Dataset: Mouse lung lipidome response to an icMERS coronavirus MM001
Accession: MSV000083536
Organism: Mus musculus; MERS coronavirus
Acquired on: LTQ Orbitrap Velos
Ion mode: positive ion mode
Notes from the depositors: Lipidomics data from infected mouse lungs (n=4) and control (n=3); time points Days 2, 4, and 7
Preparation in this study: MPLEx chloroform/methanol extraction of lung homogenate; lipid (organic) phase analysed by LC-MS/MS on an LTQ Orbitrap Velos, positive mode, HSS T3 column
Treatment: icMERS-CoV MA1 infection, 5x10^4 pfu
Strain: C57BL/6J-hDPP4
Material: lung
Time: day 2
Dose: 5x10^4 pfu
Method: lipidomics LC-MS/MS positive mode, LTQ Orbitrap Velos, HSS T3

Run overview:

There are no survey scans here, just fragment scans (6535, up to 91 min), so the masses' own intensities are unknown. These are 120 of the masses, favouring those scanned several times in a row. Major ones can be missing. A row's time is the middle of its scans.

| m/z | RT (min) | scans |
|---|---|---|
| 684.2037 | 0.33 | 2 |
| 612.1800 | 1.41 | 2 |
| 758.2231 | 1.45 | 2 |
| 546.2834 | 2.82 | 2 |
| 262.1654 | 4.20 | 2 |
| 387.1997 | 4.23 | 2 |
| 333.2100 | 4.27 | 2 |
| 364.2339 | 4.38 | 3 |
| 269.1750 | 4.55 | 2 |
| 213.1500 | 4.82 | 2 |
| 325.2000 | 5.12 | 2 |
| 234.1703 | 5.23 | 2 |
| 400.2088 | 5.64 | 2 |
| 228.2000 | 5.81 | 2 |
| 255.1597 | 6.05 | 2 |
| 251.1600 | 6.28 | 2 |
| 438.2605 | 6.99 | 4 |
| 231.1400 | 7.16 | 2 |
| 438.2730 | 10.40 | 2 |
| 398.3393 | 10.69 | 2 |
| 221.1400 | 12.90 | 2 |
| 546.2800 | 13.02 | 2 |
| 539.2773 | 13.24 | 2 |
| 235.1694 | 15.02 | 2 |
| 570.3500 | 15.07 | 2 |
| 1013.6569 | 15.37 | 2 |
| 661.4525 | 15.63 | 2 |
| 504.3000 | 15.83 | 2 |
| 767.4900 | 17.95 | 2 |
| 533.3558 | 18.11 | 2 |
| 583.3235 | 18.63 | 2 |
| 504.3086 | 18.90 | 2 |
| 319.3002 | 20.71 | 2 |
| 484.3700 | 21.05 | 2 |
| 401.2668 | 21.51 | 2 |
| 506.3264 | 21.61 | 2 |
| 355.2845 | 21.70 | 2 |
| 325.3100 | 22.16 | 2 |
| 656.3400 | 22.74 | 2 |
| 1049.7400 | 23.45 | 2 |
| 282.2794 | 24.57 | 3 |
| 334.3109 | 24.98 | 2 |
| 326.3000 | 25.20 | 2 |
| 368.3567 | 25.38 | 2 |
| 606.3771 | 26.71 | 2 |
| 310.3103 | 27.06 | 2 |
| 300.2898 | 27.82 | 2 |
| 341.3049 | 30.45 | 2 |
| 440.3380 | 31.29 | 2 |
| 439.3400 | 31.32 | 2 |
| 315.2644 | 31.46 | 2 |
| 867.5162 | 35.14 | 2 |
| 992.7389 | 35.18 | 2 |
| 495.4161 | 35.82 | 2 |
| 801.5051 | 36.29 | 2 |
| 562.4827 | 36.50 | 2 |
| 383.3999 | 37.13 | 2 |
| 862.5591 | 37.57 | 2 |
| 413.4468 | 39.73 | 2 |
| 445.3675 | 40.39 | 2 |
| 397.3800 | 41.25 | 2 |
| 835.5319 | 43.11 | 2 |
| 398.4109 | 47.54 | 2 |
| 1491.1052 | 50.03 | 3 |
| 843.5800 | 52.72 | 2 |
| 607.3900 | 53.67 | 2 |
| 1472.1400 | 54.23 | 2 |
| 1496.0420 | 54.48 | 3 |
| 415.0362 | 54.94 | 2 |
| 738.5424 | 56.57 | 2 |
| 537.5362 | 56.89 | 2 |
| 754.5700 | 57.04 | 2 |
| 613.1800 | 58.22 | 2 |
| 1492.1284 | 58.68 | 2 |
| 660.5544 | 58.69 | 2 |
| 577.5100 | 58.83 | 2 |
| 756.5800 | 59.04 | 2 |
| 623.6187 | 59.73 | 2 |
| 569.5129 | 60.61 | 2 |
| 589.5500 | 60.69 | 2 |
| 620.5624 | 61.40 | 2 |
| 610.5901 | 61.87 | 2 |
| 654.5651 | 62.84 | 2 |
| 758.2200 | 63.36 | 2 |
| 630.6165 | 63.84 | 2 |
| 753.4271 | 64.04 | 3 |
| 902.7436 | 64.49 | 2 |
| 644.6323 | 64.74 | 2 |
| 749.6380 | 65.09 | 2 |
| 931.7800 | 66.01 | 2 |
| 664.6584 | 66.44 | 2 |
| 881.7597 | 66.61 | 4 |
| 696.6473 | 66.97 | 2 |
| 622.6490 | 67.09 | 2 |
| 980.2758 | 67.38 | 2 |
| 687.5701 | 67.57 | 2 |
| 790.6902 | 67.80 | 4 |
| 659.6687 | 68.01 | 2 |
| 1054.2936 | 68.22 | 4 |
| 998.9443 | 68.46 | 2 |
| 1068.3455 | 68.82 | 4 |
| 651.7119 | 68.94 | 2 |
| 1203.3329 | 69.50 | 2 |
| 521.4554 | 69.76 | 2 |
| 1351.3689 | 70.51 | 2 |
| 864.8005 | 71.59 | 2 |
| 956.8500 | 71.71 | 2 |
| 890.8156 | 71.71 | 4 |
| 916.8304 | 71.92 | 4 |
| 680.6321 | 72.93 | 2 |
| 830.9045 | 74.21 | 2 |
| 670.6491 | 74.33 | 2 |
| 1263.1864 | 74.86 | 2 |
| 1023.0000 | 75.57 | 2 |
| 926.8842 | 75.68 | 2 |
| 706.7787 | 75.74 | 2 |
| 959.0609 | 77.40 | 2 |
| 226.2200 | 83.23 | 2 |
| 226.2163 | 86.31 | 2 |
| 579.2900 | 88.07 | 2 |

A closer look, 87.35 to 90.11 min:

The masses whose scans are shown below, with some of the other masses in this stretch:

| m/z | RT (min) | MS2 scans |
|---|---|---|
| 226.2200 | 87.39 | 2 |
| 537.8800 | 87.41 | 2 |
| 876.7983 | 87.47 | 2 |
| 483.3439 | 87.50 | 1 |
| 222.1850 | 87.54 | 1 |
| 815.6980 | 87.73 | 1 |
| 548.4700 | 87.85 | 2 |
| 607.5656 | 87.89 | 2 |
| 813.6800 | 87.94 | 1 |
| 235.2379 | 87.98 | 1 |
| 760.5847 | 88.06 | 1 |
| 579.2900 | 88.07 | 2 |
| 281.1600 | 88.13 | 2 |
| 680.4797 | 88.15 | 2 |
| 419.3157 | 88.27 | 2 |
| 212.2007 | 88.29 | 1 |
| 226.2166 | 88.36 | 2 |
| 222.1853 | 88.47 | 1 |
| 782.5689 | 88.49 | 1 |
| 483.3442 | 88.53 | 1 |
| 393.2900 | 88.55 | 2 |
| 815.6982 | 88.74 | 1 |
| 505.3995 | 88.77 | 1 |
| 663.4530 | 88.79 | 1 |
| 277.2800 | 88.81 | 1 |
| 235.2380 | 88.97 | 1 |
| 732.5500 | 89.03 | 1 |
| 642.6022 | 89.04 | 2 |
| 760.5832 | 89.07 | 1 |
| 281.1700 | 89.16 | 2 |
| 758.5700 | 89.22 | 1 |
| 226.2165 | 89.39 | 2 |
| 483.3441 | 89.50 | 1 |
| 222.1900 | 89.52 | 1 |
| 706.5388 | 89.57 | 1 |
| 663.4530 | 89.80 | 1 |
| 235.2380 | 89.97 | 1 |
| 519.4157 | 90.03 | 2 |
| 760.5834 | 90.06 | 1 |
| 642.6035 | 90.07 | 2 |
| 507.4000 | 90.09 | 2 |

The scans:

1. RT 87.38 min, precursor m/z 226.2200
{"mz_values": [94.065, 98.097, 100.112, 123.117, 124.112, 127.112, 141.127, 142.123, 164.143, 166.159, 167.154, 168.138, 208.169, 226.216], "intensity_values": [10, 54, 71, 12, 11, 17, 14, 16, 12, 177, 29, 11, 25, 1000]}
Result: Unknown.

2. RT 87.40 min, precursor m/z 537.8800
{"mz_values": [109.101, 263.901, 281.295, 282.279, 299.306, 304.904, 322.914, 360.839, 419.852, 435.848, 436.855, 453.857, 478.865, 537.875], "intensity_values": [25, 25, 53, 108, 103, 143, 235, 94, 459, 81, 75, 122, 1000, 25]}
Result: Reads as inorganic or metal-containing ion.

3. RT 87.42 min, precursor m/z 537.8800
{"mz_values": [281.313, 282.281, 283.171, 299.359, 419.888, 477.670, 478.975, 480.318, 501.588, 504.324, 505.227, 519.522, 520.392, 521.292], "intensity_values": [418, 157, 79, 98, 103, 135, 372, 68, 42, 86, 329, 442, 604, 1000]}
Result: Reads as inorganic or metal-containing ion. A better scan would help confirm this.

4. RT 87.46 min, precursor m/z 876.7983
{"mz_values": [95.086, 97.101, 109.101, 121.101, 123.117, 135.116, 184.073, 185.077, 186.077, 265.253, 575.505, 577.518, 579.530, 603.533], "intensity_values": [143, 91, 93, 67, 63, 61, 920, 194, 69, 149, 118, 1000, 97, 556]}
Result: Level 3: TG 52:2 | C55H102O6 | [M+NH4]+. Sum composition; the individual chains are not resolved.
Annotated peaks:
  603.533 C39H71O4+
  579.530 C37H71O4+
  577.518 C37H69O4+
  575.505 C37H67O4+
  265.253 C18H33O+
  135.116 C10H15+
  123.117 C9H15+
  121.101 C9H13+
  109.101 C8H13+
  97.101 C7H13+
  95.086 C7H11+

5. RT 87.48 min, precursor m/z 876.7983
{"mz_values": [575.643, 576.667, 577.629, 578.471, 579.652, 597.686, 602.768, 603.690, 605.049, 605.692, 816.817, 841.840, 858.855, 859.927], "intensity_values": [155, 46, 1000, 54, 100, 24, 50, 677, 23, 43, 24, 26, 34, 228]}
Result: Ion formula C55H106NO6+; adduct and structure open. A better scan would help confirm this.

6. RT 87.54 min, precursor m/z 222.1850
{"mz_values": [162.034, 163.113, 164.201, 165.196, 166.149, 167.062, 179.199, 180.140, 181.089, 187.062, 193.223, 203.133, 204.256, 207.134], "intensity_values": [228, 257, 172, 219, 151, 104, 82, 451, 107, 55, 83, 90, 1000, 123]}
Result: Ion formula probably C14H24NO+. Some main peaks are unassigned, so the spectrum may be mixed.

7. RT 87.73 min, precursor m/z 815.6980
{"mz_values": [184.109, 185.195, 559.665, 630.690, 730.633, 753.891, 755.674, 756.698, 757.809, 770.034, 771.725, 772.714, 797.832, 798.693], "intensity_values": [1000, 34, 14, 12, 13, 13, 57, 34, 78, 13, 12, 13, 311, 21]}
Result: Tentatively the lipid SM 42:1;O2 (C47H96N2O6P, [M]+).
Annotated peaks:
  184.109 C6H19NO3P+

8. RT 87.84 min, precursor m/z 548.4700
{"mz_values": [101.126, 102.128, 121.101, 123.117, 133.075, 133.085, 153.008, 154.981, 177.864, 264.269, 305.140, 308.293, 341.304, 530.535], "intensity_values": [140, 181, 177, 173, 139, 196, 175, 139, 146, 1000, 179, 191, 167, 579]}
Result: By mass alone: 123.117 C9H15+, 121.101 C9H13+, 102.128 C6H16N+.

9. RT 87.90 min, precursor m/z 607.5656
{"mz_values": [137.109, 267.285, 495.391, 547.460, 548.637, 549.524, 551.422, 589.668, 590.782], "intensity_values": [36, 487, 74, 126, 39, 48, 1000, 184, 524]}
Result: Ion formula C39H75O4+; adduct and structure open. A better scan would help confirm this.

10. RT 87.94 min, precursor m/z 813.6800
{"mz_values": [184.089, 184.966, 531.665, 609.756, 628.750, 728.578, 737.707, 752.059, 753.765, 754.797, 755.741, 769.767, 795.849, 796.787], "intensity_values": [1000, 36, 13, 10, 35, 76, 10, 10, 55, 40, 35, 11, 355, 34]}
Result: Ion formula probably C47H94N2O6P+. A better scan would help confirm this.

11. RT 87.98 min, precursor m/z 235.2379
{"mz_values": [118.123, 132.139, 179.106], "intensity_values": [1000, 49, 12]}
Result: Ion formula C12H31N2O2+; adduct and structure open.
Annotated peaks:
  132.139 C7H18NO+ (C5H13NO lost)
  118.123 C6H16NO+ (C6H15NO lost)

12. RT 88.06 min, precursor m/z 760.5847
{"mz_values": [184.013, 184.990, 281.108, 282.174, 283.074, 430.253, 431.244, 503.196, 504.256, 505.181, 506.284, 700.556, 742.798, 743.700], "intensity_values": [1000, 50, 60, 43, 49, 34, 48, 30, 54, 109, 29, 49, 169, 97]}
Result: Ion formula probably C42H83NO8P+. Likely class: Glycerophospholipids.

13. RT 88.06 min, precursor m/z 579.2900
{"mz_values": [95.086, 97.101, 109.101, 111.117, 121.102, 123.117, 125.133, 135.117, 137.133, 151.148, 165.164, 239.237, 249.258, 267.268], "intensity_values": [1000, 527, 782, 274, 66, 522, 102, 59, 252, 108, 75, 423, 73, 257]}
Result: By mass alone: 165.164 C12H21+, 151.148 C11H19+, 137.133 C10H17+, 135.117 C10H15+, 125.133 C9H17+, 123.117 C9H15+, 121.102 C9H13+, 111.117 C8H15+, 109.101 C8H13+, 97.101 C7H13+, 95.086 C7H11+.

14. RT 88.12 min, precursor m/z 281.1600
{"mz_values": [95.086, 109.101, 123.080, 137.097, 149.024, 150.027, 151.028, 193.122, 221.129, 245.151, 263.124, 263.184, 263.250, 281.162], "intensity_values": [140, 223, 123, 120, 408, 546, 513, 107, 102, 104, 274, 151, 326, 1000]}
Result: Unknown.

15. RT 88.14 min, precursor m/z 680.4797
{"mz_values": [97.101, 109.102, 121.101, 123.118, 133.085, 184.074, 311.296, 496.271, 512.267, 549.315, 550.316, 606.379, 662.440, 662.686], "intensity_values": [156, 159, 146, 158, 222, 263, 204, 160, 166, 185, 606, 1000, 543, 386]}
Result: By mass alone: 123.118 C9H15+, 121.101 C9H13+, 109.102 C8H13+, 97.101 C7H13+.

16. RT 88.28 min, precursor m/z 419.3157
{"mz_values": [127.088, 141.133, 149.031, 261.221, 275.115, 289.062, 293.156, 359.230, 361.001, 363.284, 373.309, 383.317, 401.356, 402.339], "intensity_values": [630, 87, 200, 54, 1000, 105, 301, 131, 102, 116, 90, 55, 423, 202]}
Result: Ion formula probably C26H43O4+. A better scan would help confirm this. Some main peaks are unassigned, so the spectrum may be mixed.

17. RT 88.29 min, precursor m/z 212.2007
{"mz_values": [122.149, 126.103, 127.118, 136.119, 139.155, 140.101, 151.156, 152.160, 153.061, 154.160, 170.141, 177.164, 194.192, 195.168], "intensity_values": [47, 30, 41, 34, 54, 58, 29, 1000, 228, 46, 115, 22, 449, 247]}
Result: Ion formula probably C13H26NO+. Some main peaks are unassigned, so the spectrum may be mixed.

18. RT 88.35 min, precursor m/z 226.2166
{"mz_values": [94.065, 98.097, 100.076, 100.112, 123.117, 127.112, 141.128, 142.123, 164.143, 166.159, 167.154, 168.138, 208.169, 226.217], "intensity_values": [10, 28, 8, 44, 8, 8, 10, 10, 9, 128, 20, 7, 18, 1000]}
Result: Likely formula C14H27NO ([M+H]+, ion C14H28NO+).
Annotated peaks:
  226.217 C14H28NO+ (precursor)
  168.138 C10H18NO+ (C4H10 lost)
  166.159 C11H20N+ (C3H8O lost)
  164.143 C11H18N+
  142.123 C8H16NO+ (C6H12 lost)
  141.128 C9H17O+ (C5H11N lost)
  127.112 C8H15O+ (C6H13N lost)
  123.117 C9H15+ (C5H13NO lost)
  100.112 C6H14N+ (C8H14O lost)
  100.076 C5H10NO+ (C9H18 lost)
  98.097 C6H12N+ (C8H16O lost)
  94.065 C6H8N+

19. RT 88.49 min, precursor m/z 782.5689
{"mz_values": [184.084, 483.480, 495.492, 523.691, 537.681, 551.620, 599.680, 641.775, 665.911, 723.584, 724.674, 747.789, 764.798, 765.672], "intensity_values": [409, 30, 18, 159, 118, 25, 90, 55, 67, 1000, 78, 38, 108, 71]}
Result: Ion formula probably C44H81NO8P+.

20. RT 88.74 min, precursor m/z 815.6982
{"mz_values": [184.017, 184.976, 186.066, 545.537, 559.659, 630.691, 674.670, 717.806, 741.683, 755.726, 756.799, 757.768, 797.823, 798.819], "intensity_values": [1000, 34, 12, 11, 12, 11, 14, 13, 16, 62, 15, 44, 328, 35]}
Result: Ion formula probably C47H96N2O6P+.
Annotated peaks:
  184.017 C7H7NO3P+

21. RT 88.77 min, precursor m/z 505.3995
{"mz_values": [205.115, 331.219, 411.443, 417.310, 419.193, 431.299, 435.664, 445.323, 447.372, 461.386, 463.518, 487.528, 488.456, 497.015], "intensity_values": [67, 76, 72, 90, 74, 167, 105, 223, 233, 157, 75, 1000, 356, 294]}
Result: Ion formula probably C30H53N2O4+. A better scan would help confirm this.

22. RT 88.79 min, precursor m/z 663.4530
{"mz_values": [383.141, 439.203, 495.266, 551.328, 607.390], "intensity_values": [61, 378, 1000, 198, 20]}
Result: Level 2: Tris(2,4-di-tert-butylphenyl)phosphate | C42H63O4P | [M+H]+ | C(C)(C)(C)c1ccc(OP(=O)(Oc2ccc(C(C)(C)C)cc2C(C)(C)C)Oc2ccc(C(C)(C)C)cc2C(C)(C)C)c(C(C)(C)C)c1 Regioisomers cannot be ruled out by MS2. (Organic acids and derivatives > Organic phosphoric acids and derivatives).
Annotated peaks:
  607.390 C38H56O4P+ (C4H8 lost)
  551.328 C34H48O4P+ (C8H16 lost)
  495.266 C30H40O4P+ (C12H24 lost)
  439.203 C26H32O4P+
  383.141 C22H24O4P+

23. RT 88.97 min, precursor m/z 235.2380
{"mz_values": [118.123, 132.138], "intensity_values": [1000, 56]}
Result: Ion formula probably C12H31N2O2+.
Annotated peaks:
  132.138 C7H18NO+ (C5H13NO lost)
  118.123 C6H16NO+ (C6H15NO lost)

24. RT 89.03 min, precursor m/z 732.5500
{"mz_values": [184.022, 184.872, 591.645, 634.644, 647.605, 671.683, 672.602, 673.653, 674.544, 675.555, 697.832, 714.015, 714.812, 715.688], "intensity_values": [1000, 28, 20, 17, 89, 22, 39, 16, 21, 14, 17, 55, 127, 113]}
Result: Formula candidates: C40H79NO8P+ 0.09.

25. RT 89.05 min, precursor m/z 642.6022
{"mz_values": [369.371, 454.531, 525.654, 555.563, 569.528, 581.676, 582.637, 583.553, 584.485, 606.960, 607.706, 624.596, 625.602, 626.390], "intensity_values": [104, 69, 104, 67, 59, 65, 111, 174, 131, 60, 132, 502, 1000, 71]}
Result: Tentatively the lipid Cer 39:0;O4 (C39H79NO5, [M+H]+).
Annotated peaks:
  624.596 C39H78NO4+ (H2O lost)
  369.371 C24H49O2+

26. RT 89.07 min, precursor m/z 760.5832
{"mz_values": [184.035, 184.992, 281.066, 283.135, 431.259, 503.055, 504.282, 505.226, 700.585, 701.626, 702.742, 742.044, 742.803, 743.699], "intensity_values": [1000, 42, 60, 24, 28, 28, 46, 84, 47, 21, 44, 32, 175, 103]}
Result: Ion formula probably C42H83NO8P+.

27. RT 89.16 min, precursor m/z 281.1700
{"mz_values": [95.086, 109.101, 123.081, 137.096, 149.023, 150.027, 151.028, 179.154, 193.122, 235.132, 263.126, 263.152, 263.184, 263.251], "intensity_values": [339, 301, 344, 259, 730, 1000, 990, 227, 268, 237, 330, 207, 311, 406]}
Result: Ion formula probably C14H26NaO4+. This spectrum alone may not be enough to confirm it.

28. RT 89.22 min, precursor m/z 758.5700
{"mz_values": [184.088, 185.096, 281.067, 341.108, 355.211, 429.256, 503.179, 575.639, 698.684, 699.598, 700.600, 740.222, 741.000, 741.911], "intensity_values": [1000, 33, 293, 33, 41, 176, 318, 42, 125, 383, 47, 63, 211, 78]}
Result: Ion formula probably C42H81NO8P+.

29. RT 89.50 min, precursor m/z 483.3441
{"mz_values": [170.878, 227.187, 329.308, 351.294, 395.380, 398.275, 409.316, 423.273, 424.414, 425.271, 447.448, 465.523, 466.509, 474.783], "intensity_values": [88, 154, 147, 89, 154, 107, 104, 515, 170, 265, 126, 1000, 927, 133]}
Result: Ion formula probably C29H48NaO4+. This ion alone may not settle the call.

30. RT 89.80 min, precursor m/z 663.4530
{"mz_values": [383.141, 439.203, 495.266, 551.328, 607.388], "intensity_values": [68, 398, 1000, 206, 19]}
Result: C42H63O4P, seen as [M+H]+. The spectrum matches Tris(2,4-di-tert-butylphenyl)phosphate, CC(C)(C)c1ccc(OP(=O)(Oc2ccc(C(C)(C)C)cc2C(C)(C)C)Oc2ccc(C(C)(C)C)cc2C(C)(C)C)c(C(C)(C)C)c1 (MSI level 2). Belongs to Organic acids and derivatives > Organic phosphoric acids and derivatives.
Annotated peaks:
  607.388 C38H56O4P+ (C4H8 lost)
  551.328 C34H48O4P+ (C8H16 lost)
  495.266 C30H40O4P+ (C12H24 lost)
  439.203 C26H32O4P+
  383.141 C22H24O4P+

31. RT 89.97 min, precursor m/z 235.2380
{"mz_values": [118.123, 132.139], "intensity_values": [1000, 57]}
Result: Ion formula probably C12H31N2O2+.
Annotated peaks:
  132.139 C7H18NO+ (C5H13NO lost)
  118.123 C6H16NO+ (C6H15NO lost)

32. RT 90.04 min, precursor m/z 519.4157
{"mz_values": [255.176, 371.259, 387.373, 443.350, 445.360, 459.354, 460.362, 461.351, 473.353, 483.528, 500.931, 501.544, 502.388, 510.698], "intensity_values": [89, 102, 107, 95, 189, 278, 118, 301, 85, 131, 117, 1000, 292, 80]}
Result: Mass differences fit NH3 to 502.388, C5H8O4 to 387.373.

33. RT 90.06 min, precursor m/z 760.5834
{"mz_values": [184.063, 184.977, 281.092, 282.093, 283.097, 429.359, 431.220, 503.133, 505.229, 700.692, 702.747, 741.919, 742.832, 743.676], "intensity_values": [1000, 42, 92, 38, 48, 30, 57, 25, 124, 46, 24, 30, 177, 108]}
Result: Ion formula probably C42H83NO8P+.

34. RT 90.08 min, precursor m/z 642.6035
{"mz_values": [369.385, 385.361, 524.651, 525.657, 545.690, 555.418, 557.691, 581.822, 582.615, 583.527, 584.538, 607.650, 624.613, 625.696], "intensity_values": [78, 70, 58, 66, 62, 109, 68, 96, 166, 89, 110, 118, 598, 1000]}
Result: Ion formula probably C39H80NO5+.

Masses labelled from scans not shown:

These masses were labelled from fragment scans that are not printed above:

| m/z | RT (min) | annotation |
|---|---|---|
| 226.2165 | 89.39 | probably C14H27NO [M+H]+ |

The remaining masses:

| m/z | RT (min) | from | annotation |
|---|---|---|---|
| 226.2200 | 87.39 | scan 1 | unknown |
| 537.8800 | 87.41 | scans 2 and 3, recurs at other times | probably an inorganic or metal-containing ion (perhaps background, or a peak's tail) |
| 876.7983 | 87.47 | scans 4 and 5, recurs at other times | TG 52:2, C55H102O6 [M+NH4]+ (perhaps background, or a peak's tail) |
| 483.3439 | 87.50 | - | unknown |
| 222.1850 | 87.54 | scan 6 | tentatively C14H24NO+ (the spectrum may be mixed) |
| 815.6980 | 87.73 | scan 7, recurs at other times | tentatively SM 42:1;O2, C47H96N2O6P [M]+ (perhaps background, or a peak's tail) |
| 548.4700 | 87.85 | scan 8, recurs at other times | unknown (perhaps background, or a peak's tail) |
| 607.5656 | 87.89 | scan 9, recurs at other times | probably C39H75O4+ (perhaps background, or a peak's tail) |
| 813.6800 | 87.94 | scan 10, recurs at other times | tentatively C47H94N2O6P+ (perhaps background, or a peak's tail) |
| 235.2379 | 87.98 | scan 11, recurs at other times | C12H31N2O2+ (perhaps background, or a peak's tail) |
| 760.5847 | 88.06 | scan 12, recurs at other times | tentatively C42H83NO8P+ (perhaps background, or a peak's tail) |
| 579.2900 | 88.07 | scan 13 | unknown |
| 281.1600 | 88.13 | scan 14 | unknown |
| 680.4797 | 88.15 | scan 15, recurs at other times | unknown (perhaps background, or a peak's tail) |
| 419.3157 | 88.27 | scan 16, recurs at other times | tentatively C26H43O4+ (the spectrum may be mixed) (perhaps background, or a peak's tail) |
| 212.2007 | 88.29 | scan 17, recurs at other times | tentatively C13H26NO+ (the spectrum may be mixed) (perhaps background, or a peak's tail) |
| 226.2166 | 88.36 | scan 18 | probably C14H27NO [M+H]+ |
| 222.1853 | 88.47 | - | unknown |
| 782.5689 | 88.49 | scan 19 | tentatively C44H81NO8P+ |
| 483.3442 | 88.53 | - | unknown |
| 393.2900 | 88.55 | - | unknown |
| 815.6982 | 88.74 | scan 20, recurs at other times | tentatively C47H96N2O6P+ (perhaps background, or a peak's tail) |
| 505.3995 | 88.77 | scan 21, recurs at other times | tentatively C30H53N2O4+ (perhaps background, or a peak's tail) |
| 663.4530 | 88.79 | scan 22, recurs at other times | putatively Tris(2,4-di-tert-butylphenyl)phosphate, C42H63O4P [M+H]+, usually a lab contaminant (perhaps background, or a peak's tail) |
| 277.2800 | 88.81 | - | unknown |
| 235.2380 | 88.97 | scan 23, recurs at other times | tentatively C12H31N2O2+ (perhaps background, or a peak's tail) |
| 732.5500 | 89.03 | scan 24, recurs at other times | unknown (perhaps background, or a peak's tail) |
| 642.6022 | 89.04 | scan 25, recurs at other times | tentatively Cer 39:0;O4, C39H79NO5 [M+H]+ (perhaps background, or a peak's tail) |
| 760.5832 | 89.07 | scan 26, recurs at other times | tentatively C42H83NO8P+ (perhaps background, or a peak's tail) |
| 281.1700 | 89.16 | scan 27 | tentatively C14H26NaO4+ |
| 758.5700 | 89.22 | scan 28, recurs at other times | tentatively C42H81NO8P+ (perhaps background, or a peak's tail) |
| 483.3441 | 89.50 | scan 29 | tentatively C29H48NaO4+ |
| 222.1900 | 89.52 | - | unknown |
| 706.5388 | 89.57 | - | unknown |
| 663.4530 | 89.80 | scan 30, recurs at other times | putatively Tris(2,4-di-tert-butylphenyl)phosphate, C42H63O4P [M+H]+, usually a lab contaminant (perhaps background, or a peak's tail) |
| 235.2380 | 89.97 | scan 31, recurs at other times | tentatively C12H31N2O2+ (perhaps background, or a peak's tail) |
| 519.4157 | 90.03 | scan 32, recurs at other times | unknown (perhaps background, or a peak's tail) |
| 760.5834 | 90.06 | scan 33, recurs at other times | tentatively C42H83NO8P+ (perhaps background, or a peak's tail) |
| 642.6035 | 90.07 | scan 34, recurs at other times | tentatively C39H80NO5+ (perhaps background, or a peak's tail) |
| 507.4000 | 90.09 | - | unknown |